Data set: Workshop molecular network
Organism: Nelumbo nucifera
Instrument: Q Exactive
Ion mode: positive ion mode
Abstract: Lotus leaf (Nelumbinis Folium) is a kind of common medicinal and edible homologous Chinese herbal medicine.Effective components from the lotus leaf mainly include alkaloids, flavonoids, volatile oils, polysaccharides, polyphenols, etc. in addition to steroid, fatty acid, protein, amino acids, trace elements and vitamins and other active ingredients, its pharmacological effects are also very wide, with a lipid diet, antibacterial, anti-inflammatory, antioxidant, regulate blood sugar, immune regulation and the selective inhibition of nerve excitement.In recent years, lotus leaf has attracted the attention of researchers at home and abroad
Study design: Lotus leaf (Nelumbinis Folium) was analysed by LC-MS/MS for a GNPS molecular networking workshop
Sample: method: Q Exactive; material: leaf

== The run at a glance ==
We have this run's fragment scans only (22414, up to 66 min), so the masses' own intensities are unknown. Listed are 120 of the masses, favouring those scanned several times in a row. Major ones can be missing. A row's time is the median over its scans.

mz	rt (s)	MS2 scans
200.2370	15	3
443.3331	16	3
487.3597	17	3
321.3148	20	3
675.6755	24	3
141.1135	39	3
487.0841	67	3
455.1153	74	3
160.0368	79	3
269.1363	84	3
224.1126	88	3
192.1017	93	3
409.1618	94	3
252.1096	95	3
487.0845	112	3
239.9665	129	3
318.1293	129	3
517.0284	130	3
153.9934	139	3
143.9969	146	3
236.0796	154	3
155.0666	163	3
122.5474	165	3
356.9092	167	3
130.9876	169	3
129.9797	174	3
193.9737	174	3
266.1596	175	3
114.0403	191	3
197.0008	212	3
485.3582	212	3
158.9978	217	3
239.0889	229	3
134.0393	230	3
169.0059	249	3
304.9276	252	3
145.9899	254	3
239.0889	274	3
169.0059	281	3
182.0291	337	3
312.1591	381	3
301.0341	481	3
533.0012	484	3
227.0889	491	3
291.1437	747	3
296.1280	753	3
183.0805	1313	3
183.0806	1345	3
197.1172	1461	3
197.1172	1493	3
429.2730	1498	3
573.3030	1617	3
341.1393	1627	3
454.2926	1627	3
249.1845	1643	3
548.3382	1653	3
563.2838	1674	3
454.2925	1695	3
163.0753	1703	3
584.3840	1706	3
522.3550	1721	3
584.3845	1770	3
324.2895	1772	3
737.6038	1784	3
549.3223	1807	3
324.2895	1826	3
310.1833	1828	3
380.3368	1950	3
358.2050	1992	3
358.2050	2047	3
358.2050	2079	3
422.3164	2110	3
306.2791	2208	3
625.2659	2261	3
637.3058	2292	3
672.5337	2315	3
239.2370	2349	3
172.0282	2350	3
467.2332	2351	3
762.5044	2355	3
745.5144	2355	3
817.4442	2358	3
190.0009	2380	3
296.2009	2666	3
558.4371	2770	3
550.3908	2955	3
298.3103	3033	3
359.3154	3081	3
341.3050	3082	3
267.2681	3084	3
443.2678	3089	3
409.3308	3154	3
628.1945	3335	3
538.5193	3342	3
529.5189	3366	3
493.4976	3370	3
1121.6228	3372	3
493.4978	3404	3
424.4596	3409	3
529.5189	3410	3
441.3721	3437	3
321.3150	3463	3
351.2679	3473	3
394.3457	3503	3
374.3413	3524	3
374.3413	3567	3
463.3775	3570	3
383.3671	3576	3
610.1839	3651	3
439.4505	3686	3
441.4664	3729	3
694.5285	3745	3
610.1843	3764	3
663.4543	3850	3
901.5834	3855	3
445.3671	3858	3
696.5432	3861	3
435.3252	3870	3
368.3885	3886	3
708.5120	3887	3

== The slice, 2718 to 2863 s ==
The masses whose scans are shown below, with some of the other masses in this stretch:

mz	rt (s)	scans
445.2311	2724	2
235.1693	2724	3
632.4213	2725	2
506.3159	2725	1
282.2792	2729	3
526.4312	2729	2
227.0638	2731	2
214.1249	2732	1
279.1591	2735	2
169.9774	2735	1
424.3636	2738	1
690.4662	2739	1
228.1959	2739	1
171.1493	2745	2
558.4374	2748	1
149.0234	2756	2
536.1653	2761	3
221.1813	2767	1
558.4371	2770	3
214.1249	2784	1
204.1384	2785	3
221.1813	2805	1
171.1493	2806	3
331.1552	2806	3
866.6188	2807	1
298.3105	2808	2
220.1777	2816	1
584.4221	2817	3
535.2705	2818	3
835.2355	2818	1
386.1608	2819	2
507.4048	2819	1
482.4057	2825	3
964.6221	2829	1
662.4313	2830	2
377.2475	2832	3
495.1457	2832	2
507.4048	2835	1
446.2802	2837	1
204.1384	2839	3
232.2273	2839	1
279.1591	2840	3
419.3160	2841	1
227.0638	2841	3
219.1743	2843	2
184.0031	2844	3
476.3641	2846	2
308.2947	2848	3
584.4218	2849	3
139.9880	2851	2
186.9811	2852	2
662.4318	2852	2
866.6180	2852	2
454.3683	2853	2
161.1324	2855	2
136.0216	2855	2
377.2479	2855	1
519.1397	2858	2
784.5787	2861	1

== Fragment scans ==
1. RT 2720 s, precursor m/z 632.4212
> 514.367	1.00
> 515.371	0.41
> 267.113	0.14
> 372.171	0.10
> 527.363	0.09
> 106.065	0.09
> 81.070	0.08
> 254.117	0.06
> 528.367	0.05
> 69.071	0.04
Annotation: Low-mass fragments fit 106.065 C7H8N+, 81.070 C6H9+.

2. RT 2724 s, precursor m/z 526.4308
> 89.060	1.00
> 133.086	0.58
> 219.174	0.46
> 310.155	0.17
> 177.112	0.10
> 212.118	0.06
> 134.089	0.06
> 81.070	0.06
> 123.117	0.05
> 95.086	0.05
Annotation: Ion formula probably C27H60NO8+.
Peak formulas, by exact mass: m/z 81.070 C6H9+; m/z 95.086 C7H11+; m/z 123.117 C9H15+; m/z 219.174 C15H23O+
Possible structures for C27H56O8 [M+NH4]+ (probability): CCCCCCCCCCCCCOCCOCCOCCOCCOCCOCCOCCO, p=44%; CC(C)CCCCCCCCCCOCCOCCOCCOCCOCCOCCOCCO, p=3%; not listed, p=53%

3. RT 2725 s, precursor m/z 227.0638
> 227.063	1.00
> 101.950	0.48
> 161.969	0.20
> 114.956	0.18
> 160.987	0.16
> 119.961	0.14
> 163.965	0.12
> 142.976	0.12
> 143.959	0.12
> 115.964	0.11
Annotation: Not annotated.

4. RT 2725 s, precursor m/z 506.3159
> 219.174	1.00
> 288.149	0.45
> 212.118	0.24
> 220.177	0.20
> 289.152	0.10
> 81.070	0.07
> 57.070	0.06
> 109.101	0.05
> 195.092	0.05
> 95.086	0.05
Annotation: Low-mass fragments fit 109.101 C8H13+, 81.070 C6H9+.

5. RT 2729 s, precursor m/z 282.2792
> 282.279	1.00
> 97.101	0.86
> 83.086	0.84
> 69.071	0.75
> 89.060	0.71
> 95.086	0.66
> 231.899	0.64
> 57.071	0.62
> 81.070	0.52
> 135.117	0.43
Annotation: Composition C18H36NO+; not identified further. Class: Fatty Acyls.
Peak formulas, by exact mass: m/z 57.071 C4H9+; m/z 69.071 C5H9+; m/z 81.070 C6H9+; m/z 83.086 C6H11+; m/z 95.086 C7H11+; m/z 97.101 C7H13+; m/z 135.117 C10H15+; m/z 282.279 C18H36NO+ precursor

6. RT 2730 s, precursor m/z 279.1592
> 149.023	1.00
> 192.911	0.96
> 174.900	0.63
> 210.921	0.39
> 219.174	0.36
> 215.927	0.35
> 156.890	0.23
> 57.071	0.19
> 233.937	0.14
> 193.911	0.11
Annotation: Likely formula C16H22O4 ([M+H]+, ion C16H23O4+). Some main peaks are unassigned, so the spectrum may be mixed.

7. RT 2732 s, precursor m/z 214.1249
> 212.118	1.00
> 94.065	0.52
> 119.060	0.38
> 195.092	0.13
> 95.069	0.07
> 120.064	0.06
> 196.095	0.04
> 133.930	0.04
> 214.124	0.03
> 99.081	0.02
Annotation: Low-mass fragments fit 94.065 C6H8N+.

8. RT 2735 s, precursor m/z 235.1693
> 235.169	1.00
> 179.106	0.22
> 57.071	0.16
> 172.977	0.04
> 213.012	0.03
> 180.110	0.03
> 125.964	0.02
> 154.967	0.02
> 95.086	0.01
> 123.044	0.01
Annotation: Tentatively 3,5-Ditert-butyl-4-hydroxybenzaldehyde, CC(C)(C)c1cc(C=O)cc(C(C)(C)C)c1O or a related isomer (C15H22O2, [M+H]+).
Peak formulas, by exact mass: m/z 57.071 C4H9+; m/z 95.086 C7H11+; m/z 123.044 C7H7O2+; m/z 179.106 C11H15O2+; m/z 235.169 C15H23O2+ precursor
Possible structures for C15H22O2 [M+H]+ (probability): 3,5-Ditert-butyl-4-hydroxybenzaldehyde, CC(C)(C)c1cc(C=O)cc(C(C)(C)C)c1O, p=42%; 3,5-Di-tert-butylsalicylaldehyde, CC(C)(C)c1cc(C=O)c(O)c(C(C)(C)C)c1, p=6%; not listed, p=52%

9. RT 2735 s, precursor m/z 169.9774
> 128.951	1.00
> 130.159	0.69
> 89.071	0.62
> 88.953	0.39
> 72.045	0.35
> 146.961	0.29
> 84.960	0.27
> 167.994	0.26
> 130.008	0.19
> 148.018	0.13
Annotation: Reads as inorganic or metal-containing ion.

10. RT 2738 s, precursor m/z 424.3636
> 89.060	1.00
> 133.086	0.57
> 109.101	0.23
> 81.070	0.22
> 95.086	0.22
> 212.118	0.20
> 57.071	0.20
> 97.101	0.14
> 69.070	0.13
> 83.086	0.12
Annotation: [M+NH4]+ of C22H46O6; probably Laureth-5, CCCCCCCCCCCCOCCOCCOCCOCCOCCO or a near isomer. Class: Organooxygen compounds.
Peak formulas, by exact mass: m/z 57.071 C4H9+; m/z 69.070 C5H9+; m/z 81.070 C6H9+; m/z 83.086 C6H11+; m/z 95.086 C7H11+; m/z 97.101 C7H13+; m/z 109.101 C8H13+
Possible structures for C22H46O6 [M+NH4]+ (probability): Laureth-5, CCCCCCCCCCCCOCCOCCOCCOCCOCCO, p=9%; CCCCCCCCCCC(C)OCCOCCOCCOCCOCCO, p=8%; CCCCCCCCCC(CC)OCCOCCOCCOCCOCCO, p=5%; not listed, p=78%

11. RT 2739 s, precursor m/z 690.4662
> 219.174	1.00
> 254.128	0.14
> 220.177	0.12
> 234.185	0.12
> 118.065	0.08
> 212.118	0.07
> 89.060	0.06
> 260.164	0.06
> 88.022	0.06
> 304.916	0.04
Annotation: Low-mass fragments fit 118.065 C8H8N+, 89.060 C4H9O2+.

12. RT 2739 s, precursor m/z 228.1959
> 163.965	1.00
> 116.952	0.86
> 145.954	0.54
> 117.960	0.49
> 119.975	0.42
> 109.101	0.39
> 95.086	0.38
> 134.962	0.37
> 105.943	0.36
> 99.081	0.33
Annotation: Ion formula probably C13H26NO2+.

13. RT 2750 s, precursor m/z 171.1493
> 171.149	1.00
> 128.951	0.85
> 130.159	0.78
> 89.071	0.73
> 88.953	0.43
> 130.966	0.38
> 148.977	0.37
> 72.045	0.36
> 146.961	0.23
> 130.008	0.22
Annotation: Ion formula probably C9H19N2O+. This spectrum alone may not be enough to confirm it. Some main peaks are unassigned, so the spectrum may be mixed.

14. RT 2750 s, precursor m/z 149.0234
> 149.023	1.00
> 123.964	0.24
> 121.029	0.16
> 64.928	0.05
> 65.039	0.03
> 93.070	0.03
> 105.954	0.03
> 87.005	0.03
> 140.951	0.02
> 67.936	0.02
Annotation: Ion formula probably C8H5O3+. Possibly formed in the source.

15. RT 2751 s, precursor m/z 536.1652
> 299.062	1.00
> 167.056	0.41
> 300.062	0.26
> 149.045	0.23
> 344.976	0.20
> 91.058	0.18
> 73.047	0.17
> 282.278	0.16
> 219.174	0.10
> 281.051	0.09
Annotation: Reads as siloxane background ion.

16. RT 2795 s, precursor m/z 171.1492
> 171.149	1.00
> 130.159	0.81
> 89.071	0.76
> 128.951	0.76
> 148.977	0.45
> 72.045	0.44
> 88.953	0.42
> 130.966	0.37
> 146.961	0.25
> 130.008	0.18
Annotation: Ion formula probably C9H19N2O+. Some main peaks are unassigned, so the spectrum may be mixed.

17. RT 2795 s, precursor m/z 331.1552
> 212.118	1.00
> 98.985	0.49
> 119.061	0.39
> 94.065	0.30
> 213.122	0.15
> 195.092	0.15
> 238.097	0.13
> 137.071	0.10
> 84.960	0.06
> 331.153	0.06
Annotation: Ion formula probably C20H19N4O+. Class: Benzene and substituted derivatives.
Peak formulas, by exact mass: m/z 94.065 C6H8N+; m/z 119.061 C7H7N2+; m/z 137.071 C7H9N2O+; m/z 195.092 C13H11N2+; m/z 212.118 C13H14N3+; m/z 238.097 C14H12N3O+; m/z 331.153 C20H19N4O+ precursor
Possible structures for C20H18N4O [M+H]+ (probability): 1-(N,N'-diphenylcarbamimidoyl)-3-phenylurea, O=C(NC(=Nc1ccccc1)Nc1ccccc1)Nc1ccccc1, p=34%; not listed, p=66%

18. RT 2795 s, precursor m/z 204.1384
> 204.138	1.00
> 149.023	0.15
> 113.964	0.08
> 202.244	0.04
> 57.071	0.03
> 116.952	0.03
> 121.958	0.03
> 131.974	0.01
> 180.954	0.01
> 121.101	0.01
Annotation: Ion formula probably C13H18NO+.

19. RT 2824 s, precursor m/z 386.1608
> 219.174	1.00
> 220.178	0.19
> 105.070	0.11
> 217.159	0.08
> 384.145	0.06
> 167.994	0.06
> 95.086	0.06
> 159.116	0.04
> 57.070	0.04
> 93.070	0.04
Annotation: Ion formula probably C22H28NOS2+. Class: Benzothiazoles.
Peak formulas, by exact mass: m/z 57.070 C4H9+; m/z 95.086 C7H11+; m/z 105.070 C8H9+; m/z 159.116 C12H15+; m/z 167.994 C7H6NS2+; m/z 217.159 C15H21O+; m/z 219.174 C15H23O+

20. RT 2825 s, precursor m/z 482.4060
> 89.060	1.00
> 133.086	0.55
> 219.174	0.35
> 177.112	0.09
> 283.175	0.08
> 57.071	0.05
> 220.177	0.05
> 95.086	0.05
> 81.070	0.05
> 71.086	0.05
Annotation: Low-mass fragments fit 133.086 C6H13O3+, 89.060 C4H9O2+.

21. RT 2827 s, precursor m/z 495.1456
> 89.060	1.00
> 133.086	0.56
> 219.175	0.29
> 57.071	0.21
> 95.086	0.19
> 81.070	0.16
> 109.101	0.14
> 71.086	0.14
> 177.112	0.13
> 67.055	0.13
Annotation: Ranked ion formulas (unconfirmed): C18H27N2O14+ 0.79. The first would be C18H26N2O14 as [M+H]+. If C18H27N2O14+: peaks explained: 219.175 C15H23O+, 177.112 C8H17O4+, 133.086 C6H13O3+, 109.101 C8H13+, 95.086 C7H11+, 89.060 C4H9O2+, 81.070 C6H9+, 71.086 C5H11+, 67.055 C5H7+, 57.071 C4H9+.

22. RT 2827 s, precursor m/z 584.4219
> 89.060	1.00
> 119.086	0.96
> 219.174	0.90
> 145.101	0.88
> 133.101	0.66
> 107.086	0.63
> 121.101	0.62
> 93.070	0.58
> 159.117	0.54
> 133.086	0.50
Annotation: Low-mass fragments fit 159.117 C12H15+, 145.101 C11H13+, 133.101 C10H13+, 133.086 C6H13O3+, 121.101 C9H13+, 119.086 C9H11+, 107.086 C8H11+, 93.070 C7H9+, 89.060 C4H9O2+.

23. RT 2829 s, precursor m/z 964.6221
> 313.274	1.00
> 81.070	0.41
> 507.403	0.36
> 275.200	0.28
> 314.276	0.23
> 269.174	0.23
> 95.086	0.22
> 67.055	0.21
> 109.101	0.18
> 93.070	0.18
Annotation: Low-mass fragments fit 109.101 C8H13+, 95.086 C7H11+, 93.070 C7H9+, 67.055 C5H7+.

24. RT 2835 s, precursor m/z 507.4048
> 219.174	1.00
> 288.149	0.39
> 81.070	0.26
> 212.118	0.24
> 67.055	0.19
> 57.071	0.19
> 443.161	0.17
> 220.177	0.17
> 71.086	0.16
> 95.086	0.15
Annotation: Low-mass fragments fit 95.086 C7H11+, 81.070 C6H9+, 71.086 C5H11+.

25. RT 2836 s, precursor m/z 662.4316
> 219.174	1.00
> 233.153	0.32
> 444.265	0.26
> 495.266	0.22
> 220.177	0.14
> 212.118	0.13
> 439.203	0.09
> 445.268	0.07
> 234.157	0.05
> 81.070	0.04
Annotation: Ion formula probably C30H64NO14+. This spectrum alone may not be enough to confirm it.
Peak formulas, by exact mass: m/z 81.070 C6H9+; m/z 219.174 C15H23O+; m/z 233.153 C15H21O2+
Possible structures for C30H60O14 [M+NH4]+ (probability): C=CCOCCOCCOCCOCCOCCOCCOCCOCCOCCOCCOCCOCCOCCOC, p=10%; not listed, p=90%

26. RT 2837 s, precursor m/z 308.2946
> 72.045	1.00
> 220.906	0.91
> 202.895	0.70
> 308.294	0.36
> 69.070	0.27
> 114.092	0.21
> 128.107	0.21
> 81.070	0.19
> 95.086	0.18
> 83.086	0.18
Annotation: Tentatively the lipid FA 18:2 amide of dimethylamine (C20H37NO, [M+H]+).
Peak formulas, by exact mass: m/z 69.070 C5H9+; m/z 72.045 C3H6NO+; m/z 81.070 C6H9+; m/z 83.086 C6H11+; m/z 95.086 C7H11+; m/z 114.092 C6H12NO+; m/z 128.107 C7H14NO+; m/z 308.294 C20H38NO+ precursor

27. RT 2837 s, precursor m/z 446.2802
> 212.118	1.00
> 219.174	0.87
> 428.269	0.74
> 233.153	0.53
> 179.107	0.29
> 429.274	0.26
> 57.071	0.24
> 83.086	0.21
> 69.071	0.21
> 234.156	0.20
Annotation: Ranked ion formulas (unconfirmed): C28H36N3O2+ 0.88. The first would be C28H35N3O2 as [M+H]+. If C28H36N3O2+: assigned ions: 428.269 C28H34N3O+, 233.153 C15H21O2+, 219.174 C15H23O+, 212.118 C13H14N3+, 179.107 C11H15O2+, 83.086 C6H11+, 69.071 C5H9+, 57.071 C4H9+.

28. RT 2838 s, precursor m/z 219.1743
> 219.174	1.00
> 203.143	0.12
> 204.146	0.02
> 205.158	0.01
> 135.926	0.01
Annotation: Likely formula C15H22O ([M+H]+, ion C15H23O+).
Peak formulas, by exact mass: m/z 203.143 C14H19O+; m/z 205.158 C14H21O+; m/z 219.174 C15H23O+ precursor
Possible structures for C15H22O [M+H]+ (probability): 3,4,4a,8,8-pentamethyl-6,7-dihydro-5H-naphthalen-2-one, CC1=C(C)C2(C)CCCC(C)(C)C2=CC1=O, p=9%; 2,2,3,4,5,6,7-heptamethyl-4H-1-benzofuran, CC1=C2OC(C)(C)C(C)=C2C(C)C(C)=C1C, p=5%; not listed, p=86%

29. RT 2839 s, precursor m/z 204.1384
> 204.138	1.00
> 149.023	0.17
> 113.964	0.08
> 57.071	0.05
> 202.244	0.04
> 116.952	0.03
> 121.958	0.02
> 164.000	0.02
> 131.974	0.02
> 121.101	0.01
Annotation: Ion formula probably C13H18NO+.

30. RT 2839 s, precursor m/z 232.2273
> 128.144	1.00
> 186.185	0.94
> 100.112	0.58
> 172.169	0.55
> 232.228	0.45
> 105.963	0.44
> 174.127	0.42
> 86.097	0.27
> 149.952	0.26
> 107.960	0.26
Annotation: Ion formula probably C13H30NO2+.
Peak formulas, by exact mass: m/z 86.097 C5H12N+; m/z 100.112 C6H14N+; m/z 128.144 C8H18N+; m/z 172.169 C10H22NO+; m/z 186.185 C11H24NO+; m/z 232.228 C13H30NO2+ precursor

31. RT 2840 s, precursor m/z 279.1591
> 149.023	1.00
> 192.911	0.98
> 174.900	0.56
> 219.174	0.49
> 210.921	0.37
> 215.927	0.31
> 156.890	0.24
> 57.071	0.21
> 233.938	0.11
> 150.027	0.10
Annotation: Likely formula C16H22O4 ([M+H]+, ion C16H23O4+). Some main peaks are unassigned, so the spectrum may be mixed.

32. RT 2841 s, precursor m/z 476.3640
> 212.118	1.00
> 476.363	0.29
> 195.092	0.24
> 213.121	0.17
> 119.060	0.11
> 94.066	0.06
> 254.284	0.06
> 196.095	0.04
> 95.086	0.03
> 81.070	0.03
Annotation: Ion formula probably C31H46N3O+.
Peak formulas, by exact mass: m/z 94.066 C6H8N+; m/z 119.060 C7H7N2+; m/z 195.092 C13H11N2+; m/z 212.118 C13H14N3+; m/z 254.284 C17H36N+; m/z 476.363 C31H46N3O+ precursor

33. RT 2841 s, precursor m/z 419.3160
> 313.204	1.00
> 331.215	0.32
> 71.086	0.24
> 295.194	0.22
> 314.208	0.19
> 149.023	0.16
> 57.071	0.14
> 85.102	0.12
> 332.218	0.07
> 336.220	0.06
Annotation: Low-mass fragments fit 149.023 C8H5O3+, 85.102 C6H13+.

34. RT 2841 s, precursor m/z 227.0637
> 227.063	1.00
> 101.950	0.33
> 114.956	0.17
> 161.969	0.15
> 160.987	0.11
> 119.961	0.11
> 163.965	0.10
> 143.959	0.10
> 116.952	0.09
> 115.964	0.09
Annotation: No confident match or formula.

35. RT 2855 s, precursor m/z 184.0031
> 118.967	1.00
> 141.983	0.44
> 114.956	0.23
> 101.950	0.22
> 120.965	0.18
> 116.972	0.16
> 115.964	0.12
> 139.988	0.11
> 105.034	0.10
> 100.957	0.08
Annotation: Reads as inorganic or metal-containing ion.

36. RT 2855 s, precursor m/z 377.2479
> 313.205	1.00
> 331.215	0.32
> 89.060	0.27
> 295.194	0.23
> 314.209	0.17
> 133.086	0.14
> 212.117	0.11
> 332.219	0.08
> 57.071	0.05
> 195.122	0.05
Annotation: Low-mass fragments fit 133.086 C6H13O3+, 89.060 C4H9O2+.

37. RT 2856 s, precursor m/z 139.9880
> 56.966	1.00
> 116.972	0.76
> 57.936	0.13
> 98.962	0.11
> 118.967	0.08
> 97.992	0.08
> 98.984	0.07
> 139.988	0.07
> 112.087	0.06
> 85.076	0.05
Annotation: Reads as inorganic or metal-containing ion.

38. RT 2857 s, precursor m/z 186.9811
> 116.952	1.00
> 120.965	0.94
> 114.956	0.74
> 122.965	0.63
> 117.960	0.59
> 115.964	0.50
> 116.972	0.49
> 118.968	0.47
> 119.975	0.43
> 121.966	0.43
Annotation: Reads as inorganic or metal-containing ion.

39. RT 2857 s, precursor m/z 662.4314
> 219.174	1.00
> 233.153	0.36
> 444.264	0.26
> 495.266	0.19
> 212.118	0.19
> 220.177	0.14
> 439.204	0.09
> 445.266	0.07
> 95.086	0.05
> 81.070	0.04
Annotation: Ion formula probably C30H64NO14+. This spectrum alone may not be enough to confirm it.
Peak formulas, by exact mass: m/z 81.070 C6H9+; m/z 95.086 C7H11+; m/z 219.174 C15H23O+; m/z 233.153 C15H21O2+
Possible structures for C30H60O14 [M+NH4]+ (probability): C=CCOCCOCCOCCOCCOCCOCCOCCOCCOCCOCCOCCOCCOCCOC, p=11%; not listed, p=89%

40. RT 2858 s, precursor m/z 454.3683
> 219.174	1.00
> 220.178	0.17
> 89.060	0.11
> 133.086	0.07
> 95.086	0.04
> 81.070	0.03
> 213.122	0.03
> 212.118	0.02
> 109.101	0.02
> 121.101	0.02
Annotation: Ion formula probably C30H48NO2+.
Peak formulas, by exact mass: m/z 219.174 C15H23O+

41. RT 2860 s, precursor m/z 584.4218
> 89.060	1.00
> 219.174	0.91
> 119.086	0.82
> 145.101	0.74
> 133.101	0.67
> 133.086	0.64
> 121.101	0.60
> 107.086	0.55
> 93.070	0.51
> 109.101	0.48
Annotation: Low-mass fragments fit 145.101 C11H13+, 133.101 C10H13+, 133.086 C6H13O3+, 121.101 C9H13+, 119.086 C9H11+, 109.101 C8H13+, 107.086 C8H11+, 93.070 C7H9+, 89.060 C4H9O2+.

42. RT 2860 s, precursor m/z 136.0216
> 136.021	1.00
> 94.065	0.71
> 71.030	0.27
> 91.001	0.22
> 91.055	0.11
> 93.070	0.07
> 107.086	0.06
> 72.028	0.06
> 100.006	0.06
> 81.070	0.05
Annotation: Ion formula probably C7H6NS+. This spectrum alone may not be enough to confirm it. Some main peaks are unassigned, so the spectrum may be mixed.

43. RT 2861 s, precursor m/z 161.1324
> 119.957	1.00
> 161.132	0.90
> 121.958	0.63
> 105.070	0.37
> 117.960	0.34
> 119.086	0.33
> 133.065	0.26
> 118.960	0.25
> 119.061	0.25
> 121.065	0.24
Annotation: Composition C12H17+; not identified further. Possibly formed in the source. Some main peaks are unassigned, so the spectrum may be mixed.

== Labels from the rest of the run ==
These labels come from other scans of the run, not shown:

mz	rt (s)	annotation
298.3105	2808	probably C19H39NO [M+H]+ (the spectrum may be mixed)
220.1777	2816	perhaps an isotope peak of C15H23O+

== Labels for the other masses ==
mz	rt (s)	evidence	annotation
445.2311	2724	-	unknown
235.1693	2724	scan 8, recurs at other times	tentatively 3,5-Ditert-butyl-4-hydroxybenzaldehyde or an isomer, C15H22O2 [M+H]+, usually a lab contaminant (perhaps background, or a peak's tail)
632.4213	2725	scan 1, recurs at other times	unknown (perhaps background, or a peak's tail)
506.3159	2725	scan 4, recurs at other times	unknown (perhaps background, or a peak's tail)
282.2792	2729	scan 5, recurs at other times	C18H36NO+ (perhaps background, or a peak's tail)
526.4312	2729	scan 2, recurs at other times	tentatively C27H60NO8+ (perhaps background, or a peak's tail)
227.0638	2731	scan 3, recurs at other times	unknown (perhaps background, or a peak's tail)
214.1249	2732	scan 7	unknown
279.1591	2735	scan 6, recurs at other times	probably C16H22O4 [M+H]+ (the spectrum may be mixed) (perhaps background, or a peak's tail)
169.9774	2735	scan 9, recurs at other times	probably an inorganic or metal-containing ion (perhaps background, or a peak's tail)
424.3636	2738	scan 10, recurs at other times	likely Laureth-5 or an isomer, C22H46O6 [M+NH4]+, usually a lab contaminant (perhaps background, or a peak's tail)
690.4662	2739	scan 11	unknown
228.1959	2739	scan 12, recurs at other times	tentatively C13H26NO2+ (perhaps background, or a peak's tail)
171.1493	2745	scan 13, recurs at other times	tentatively C9H19N2O+ (the spectrum may be mixed) (perhaps background, or a peak's tail)
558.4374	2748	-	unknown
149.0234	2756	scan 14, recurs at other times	tentatively C8H5O3+ (perhaps background, or a peak's tail)
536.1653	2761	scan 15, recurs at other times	probably a siloxane background ion (perhaps background, or a peak's tail)
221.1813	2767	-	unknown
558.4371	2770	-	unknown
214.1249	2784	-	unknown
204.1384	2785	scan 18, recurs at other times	tentatively C13H18NO+ (perhaps background, or a peak's tail)
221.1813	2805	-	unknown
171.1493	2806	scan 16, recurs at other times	tentatively C9H19N2O+ (the spectrum may be mixed) (perhaps background, or a peak's tail)
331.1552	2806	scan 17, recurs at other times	tentatively C20H19N4O+ (perhaps background, or a peak's tail)
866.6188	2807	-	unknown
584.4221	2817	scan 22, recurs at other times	unknown (perhaps background, or a peak's tail)
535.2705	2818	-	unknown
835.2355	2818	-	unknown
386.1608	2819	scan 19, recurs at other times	tentatively C22H28NOS2+ (perhaps background, or a peak's tail)
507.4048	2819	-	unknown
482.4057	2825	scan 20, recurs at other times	unknown (perhaps background, or a peak's tail)
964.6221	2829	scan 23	unknown
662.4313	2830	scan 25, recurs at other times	tentatively C30H64NO14+ (perhaps background, or a peak's tail)
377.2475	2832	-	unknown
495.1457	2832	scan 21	unknown
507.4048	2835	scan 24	unknown
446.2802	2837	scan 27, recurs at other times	unknown (perhaps background, or a peak's tail)
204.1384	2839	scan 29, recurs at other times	tentatively C13H18NO+ (perhaps background, or a peak's tail)
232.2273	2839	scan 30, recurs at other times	tentatively C13H30NO2+ (perhaps background, or a peak's tail)
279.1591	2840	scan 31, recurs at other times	probably C16H22O4 [M+H]+ (the spectrum may be mixed) (perhaps background, or a peak's tail)
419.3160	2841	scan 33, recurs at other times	unknown (perhaps background, or a peak's tail)
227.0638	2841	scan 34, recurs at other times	unknown (perhaps background, or a peak's tail)
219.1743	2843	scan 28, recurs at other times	probably C15H22O [M+H]+ (perhaps background, or a peak's tail)
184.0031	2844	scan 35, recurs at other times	probably an inorganic or metal-containing ion (perhaps background, or a peak's tail)
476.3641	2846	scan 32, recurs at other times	tentatively C31H46N3O+ (perhaps background, or a peak's tail)
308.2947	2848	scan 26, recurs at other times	tentatively FA 18:2 amide of dimethylamine, C20H37NO [M+H]+ (perhaps background, or a peak's tail)
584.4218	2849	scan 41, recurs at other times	unknown (perhaps background, or a peak's tail)
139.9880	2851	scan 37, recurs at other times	probably an inorganic or metal-containing ion (perhaps background, or a peak's tail)
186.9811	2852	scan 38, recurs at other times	probably an inorganic or metal-containing ion (perhaps background, or a peak's tail)
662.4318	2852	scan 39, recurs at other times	tentatively C30H64NO14+ (perhaps background, or a peak's tail)
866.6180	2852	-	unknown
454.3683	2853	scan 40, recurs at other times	tentatively C30H48NO2+ (perhaps background, or a peak's tail)
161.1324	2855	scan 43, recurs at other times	probably C12H17+ (the spectrum may be mixed) (perhaps background, or a peak's tail)
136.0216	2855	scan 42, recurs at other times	tentatively C7H6NS+ (the spectrum may be mixed) (perhaps background, or a peak's tail)
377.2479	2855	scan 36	unknown
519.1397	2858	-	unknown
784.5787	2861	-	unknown